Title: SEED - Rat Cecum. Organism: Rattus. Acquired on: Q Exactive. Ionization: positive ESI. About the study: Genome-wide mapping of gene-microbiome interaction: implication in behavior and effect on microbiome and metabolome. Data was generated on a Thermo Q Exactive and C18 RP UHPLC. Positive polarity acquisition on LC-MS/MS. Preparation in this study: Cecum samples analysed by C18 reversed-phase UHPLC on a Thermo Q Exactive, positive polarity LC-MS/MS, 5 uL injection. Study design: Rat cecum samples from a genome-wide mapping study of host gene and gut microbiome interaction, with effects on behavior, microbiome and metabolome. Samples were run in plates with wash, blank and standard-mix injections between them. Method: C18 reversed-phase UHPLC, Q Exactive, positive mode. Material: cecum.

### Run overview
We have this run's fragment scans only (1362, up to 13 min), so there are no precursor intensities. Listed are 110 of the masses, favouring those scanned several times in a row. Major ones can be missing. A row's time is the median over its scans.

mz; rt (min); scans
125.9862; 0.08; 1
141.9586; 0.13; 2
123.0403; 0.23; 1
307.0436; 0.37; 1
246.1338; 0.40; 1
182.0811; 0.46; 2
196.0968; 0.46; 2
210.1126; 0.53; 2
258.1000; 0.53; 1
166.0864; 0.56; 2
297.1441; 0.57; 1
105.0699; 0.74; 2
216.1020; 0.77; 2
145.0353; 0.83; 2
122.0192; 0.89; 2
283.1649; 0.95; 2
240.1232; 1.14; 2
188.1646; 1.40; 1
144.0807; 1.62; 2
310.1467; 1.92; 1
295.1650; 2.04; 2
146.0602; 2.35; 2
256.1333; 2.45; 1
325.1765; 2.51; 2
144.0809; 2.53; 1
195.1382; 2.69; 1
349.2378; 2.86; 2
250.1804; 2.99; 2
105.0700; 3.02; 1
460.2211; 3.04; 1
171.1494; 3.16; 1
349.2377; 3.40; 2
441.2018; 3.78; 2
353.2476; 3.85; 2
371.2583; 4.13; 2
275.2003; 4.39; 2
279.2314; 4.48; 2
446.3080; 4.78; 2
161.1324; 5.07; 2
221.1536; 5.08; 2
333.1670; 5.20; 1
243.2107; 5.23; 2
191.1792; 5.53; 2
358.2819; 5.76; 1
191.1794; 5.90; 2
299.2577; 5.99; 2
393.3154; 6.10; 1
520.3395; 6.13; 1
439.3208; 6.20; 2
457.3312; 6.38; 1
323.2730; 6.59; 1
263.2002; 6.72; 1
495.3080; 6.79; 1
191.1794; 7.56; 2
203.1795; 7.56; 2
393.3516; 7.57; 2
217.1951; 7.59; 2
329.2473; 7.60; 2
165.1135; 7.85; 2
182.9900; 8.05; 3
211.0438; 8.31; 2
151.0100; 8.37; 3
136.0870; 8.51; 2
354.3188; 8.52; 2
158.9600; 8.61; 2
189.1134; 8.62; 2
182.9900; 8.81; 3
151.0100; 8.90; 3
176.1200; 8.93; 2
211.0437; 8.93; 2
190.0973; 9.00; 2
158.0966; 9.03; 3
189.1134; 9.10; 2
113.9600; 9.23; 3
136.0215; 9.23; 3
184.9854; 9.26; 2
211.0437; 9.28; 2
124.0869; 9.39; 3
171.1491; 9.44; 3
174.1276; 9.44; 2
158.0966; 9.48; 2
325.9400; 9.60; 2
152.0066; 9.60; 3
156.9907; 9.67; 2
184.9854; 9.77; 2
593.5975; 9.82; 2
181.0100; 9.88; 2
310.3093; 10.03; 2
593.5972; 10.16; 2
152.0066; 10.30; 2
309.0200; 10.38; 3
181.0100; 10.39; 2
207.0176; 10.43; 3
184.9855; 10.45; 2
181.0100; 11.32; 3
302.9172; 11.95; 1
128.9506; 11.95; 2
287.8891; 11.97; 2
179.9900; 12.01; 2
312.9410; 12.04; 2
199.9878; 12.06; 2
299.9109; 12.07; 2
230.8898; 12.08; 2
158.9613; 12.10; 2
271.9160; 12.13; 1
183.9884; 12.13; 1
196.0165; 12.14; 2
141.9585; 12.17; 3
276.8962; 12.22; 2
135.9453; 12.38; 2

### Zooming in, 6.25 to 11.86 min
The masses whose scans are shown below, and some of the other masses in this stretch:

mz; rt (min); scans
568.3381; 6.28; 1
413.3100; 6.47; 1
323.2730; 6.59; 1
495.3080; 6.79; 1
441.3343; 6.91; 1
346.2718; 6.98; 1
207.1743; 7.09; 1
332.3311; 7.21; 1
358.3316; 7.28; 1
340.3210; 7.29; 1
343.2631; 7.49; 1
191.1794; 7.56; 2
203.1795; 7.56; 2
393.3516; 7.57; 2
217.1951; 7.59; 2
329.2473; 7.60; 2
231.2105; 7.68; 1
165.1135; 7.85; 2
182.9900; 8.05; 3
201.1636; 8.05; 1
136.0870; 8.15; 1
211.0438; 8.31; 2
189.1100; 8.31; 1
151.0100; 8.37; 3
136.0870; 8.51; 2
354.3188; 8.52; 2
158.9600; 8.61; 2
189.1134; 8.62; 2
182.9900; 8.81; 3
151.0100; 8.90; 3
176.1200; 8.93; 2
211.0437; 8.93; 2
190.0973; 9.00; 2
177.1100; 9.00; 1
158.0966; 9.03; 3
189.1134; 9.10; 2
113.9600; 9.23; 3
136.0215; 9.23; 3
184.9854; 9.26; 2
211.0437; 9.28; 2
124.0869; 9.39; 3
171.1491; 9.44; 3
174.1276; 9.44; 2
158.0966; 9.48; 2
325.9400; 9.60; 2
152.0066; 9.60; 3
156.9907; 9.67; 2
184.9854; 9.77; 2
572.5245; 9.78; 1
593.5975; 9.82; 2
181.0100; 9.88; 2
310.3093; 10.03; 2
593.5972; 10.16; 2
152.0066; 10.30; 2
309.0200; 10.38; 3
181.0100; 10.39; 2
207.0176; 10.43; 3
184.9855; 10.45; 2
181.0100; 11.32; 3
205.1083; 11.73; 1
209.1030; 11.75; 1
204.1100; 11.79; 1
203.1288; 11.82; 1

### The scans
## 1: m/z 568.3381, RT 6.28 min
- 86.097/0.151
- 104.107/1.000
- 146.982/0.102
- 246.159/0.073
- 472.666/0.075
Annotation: Probably LPC 22:6, C30H50NO7P, as [M+H]+. This scan alone may not settle the call. Estimated probability 0.70.

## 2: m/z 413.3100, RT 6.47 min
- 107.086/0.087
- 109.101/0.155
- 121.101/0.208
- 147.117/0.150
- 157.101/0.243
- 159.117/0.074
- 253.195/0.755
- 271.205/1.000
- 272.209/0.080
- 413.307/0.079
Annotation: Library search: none. No formula scored well. Small ions: 157.101 C12H13+, 147.117 C11H15+, 121.101 C9H13+, 109.101 C8H13+, 107.086 C8H11+.

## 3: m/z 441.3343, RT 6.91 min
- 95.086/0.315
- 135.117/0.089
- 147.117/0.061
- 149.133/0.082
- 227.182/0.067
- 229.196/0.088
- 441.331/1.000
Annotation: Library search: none. Ranked ion formulas (unconfirmed): C29H45O3+ 0.27. Small ions: 149.133 C11H17+, 147.117 C11H15+, 135.117 C10H15+, 95.086 C7H11+.

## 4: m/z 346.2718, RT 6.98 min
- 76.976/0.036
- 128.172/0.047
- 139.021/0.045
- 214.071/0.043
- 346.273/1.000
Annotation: Ion formula C20H37NNaO2+; adduct and structure open. This ion alone may not settle the call.

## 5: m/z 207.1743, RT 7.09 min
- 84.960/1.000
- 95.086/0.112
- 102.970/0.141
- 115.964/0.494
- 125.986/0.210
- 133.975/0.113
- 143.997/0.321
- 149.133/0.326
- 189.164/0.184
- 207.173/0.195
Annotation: Ion formula C14H23O+; adduct and structure open. Some main peaks are unassigned, so the spectrum may be mixed.

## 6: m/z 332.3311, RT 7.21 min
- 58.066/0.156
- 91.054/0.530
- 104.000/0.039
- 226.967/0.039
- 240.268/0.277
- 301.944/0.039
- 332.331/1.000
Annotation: Peaks explained: 240.268 C16H34N+, 91.054 C7H7+, 58.066 C3H8N+. Ion formula C23H42N+; adduct and structure open. Estimated probability 1.00.

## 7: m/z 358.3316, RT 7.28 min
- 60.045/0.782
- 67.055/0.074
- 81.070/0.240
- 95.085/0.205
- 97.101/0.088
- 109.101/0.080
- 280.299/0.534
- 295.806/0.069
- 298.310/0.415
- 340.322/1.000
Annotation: Peaks explained: 340.322 C21H42NO2+, 298.310 C19H40NO+, 280.299 C19H38N+, 95.085 C7H11+, 81.070 C6H9+, 60.045 C2H6NO+. [M+H]+ of Cer 21:0;O2, C21H43NO3. Estimated probability 0.97.

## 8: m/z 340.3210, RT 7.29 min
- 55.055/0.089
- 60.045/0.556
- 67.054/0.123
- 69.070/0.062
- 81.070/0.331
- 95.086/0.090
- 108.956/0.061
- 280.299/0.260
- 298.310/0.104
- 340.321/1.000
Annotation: Comes out with scan 7, and together they fit one molecule, C21H43NO3, as [M+H]+ there and [M+H-H2O]+ here. So this ion is probably C21H42NO2+.

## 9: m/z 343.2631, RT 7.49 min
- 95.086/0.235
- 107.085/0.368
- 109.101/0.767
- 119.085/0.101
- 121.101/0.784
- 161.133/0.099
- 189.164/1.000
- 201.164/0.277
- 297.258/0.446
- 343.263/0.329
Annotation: Assigned ions: 189.164 C14H21+, 121.101 C9H13+. Ion formula C23H35O2+; adduct and structure open. Estimated probability 0.99.

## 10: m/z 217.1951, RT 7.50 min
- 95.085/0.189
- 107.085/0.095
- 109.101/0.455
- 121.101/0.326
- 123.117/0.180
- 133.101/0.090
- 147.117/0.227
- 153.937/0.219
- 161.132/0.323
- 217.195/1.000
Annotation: Ion formula C16H25+; adduct and structure open. Estimated probability 1.00.

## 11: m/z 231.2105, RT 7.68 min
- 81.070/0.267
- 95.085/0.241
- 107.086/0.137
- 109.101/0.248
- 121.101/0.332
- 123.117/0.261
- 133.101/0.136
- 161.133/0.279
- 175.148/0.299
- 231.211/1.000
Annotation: Fragment formulas: 175.148 C13H19+, 161.133 C12H17+, 121.101 C9H13+, 81.070 C6H9+. Ion formula C17H27+; adduct and structure open. Estimated probability 1.00.

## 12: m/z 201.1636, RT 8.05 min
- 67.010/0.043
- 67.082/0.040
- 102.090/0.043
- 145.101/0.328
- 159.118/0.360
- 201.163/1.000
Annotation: Assigned product ions: 159.118 C12H15+, 145.101 C11H13+. Ion formula C15H21+; adduct and structure open. Estimated probability 0.99.

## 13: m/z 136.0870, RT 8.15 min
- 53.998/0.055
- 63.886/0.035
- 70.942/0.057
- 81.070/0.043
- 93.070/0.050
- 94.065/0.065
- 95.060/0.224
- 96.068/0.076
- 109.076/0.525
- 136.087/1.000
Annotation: Assigned product ions: 109.076 C6H9N2+, 95.060 C5H7N2+, 94.065 C6H8N+, 81.070 C6H9+. Ion formula C7H10N3+; adduct and structure open. Estimated probability 1.00.

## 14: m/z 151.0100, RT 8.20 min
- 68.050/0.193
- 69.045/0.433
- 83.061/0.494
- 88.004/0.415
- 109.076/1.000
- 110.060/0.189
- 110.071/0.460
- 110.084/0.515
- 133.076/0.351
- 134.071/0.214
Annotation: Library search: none. No formula scored well.

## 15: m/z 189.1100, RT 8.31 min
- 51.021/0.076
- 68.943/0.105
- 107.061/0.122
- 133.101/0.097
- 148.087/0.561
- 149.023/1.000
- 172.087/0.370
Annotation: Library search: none. No formula scored well. Small ions: 107.061 C6H7N2+.

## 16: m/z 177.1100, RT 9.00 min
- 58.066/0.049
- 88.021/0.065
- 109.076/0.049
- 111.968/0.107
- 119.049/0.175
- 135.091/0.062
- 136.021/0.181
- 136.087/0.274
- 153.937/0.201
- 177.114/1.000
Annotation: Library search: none. No formula scored well. Small ions: 109.076 C6H9N2+, 58.066 C3H8N+.

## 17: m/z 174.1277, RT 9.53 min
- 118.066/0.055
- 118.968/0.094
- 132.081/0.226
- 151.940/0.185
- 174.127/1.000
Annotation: Assigned product ions: 132.081 C9H10N+, 118.066 C8H8N+. Ion C12H16N+, likely [M+H]+ of C12H15N; structure open. Estimated probability 0.90.
Chance of each structure: 3-methyl-2-prop-2-enyl-2,3-dihydro-1H-indole, C=CCC1Nc2ccccc2C1C as [M+H]+ 0.05; 2-methyl-2-prop-2-enyl-1,3-dihydroindole, C=CCC1(C)Cc2ccccc2N1 as [M+H]+ 0.04; Pentedrone, CCCC(NC)C(=O)c1ccccc1 as [M+H-H2O]+ 0.03; none of these 0.88

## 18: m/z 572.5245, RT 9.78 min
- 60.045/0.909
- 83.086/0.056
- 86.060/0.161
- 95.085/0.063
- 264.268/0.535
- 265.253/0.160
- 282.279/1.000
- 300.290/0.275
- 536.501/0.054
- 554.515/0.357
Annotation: Ion C34H70NO5+, likely [M+H]+ of C34H69NO5; structure open. Estimated probability 0.99.

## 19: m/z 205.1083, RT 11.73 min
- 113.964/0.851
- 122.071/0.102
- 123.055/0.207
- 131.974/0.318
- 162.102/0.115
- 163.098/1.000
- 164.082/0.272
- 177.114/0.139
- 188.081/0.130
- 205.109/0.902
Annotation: Ion formula C10H13N4O+; adduct and structure open. This ion alone may not settle the call. Estimated probability 0.93.

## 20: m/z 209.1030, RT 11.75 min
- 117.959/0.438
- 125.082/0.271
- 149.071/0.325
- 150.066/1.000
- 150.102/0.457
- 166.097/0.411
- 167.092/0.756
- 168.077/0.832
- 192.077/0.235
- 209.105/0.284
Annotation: Assigned ions: 168.077 C7H10N3O2+, 150.066 C7H8N3O+. Ion formula C9H13N4O2+; adduct and structure open. Estimated probability 0.99.

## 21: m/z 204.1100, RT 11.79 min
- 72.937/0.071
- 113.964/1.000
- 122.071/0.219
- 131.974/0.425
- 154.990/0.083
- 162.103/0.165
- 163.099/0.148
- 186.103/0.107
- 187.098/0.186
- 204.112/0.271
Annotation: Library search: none. No formula scored well. Small ions: 162.103 C9H12N3+, 122.071 C6H8N3+.

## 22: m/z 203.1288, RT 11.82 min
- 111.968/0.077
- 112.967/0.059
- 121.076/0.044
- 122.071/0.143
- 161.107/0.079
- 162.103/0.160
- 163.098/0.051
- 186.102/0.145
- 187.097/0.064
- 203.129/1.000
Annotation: Peaks explained: 186.102 C11H12N3+, 162.103 C9H12N3+. Ion formula C11H15N4+; adduct and structure open. Estimated probability 0.90.

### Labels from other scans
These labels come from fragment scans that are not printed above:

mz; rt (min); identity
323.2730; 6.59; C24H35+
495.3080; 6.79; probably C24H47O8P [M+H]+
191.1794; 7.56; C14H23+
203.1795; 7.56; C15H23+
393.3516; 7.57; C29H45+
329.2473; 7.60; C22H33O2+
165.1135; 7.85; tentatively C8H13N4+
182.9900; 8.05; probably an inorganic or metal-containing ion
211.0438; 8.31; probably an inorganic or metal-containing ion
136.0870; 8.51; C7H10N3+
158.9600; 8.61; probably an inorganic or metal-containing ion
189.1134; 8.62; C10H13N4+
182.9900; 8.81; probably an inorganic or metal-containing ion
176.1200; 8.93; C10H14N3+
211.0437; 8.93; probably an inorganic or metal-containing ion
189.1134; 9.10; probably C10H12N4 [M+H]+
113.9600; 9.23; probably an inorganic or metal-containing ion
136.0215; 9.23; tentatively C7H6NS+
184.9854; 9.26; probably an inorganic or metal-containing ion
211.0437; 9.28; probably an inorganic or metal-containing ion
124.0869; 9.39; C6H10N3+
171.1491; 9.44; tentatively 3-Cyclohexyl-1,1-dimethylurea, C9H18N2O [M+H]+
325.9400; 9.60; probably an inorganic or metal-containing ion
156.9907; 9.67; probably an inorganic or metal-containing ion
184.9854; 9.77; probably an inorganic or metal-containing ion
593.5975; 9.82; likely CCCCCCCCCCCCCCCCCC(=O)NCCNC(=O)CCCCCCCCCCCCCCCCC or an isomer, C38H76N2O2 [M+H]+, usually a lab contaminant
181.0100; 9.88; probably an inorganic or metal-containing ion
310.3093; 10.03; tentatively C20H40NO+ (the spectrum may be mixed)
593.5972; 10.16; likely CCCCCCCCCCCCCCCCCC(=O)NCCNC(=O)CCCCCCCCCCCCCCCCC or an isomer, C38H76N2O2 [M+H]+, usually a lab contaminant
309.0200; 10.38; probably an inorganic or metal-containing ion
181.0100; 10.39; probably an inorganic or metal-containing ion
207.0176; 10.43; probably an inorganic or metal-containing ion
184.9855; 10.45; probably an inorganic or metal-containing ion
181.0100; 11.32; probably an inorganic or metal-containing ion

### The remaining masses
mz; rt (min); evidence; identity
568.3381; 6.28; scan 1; likely LPC 22:6, C30H50NO7P [M+H]+
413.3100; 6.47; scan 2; unassigned
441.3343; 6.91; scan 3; unassigned
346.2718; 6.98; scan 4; probably C20H37NNaO2+
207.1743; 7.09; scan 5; probably C14H23O+ (the spectrum may be mixed)
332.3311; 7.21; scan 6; C23H42N+
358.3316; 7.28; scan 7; Cer 21:0;O2, C21H43NO3 [M+H]+
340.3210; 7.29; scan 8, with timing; probably [M+H-H2O]+ of the molecule that gives 358.3316 (Cer 21:0;O2)
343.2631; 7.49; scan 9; C23H35O2+
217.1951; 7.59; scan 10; C16H25+
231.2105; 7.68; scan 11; C17H27+
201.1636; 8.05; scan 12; C15H21+
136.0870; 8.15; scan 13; C7H10N3+
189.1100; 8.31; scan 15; unassigned
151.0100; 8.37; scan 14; unassigned
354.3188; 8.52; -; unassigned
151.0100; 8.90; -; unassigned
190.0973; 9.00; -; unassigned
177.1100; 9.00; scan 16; unassigned
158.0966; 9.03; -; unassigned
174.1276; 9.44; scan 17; probably C12H15N [M+H]+
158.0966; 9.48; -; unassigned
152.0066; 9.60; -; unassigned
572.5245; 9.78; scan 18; probably C34H69NO5 [M+H]+
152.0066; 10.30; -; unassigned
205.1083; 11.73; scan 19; probably C10H13N4O+
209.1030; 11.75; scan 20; C9H13N4O2+
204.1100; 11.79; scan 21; unassigned
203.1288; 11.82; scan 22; C11H15N4+

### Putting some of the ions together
- At 7.28 min, 2 masses probably come from one molecule, Cer 21:0;O2 (C21H43NO3): 358.3316 [M+H]+ and 340.3210 [M+H-H2O]+.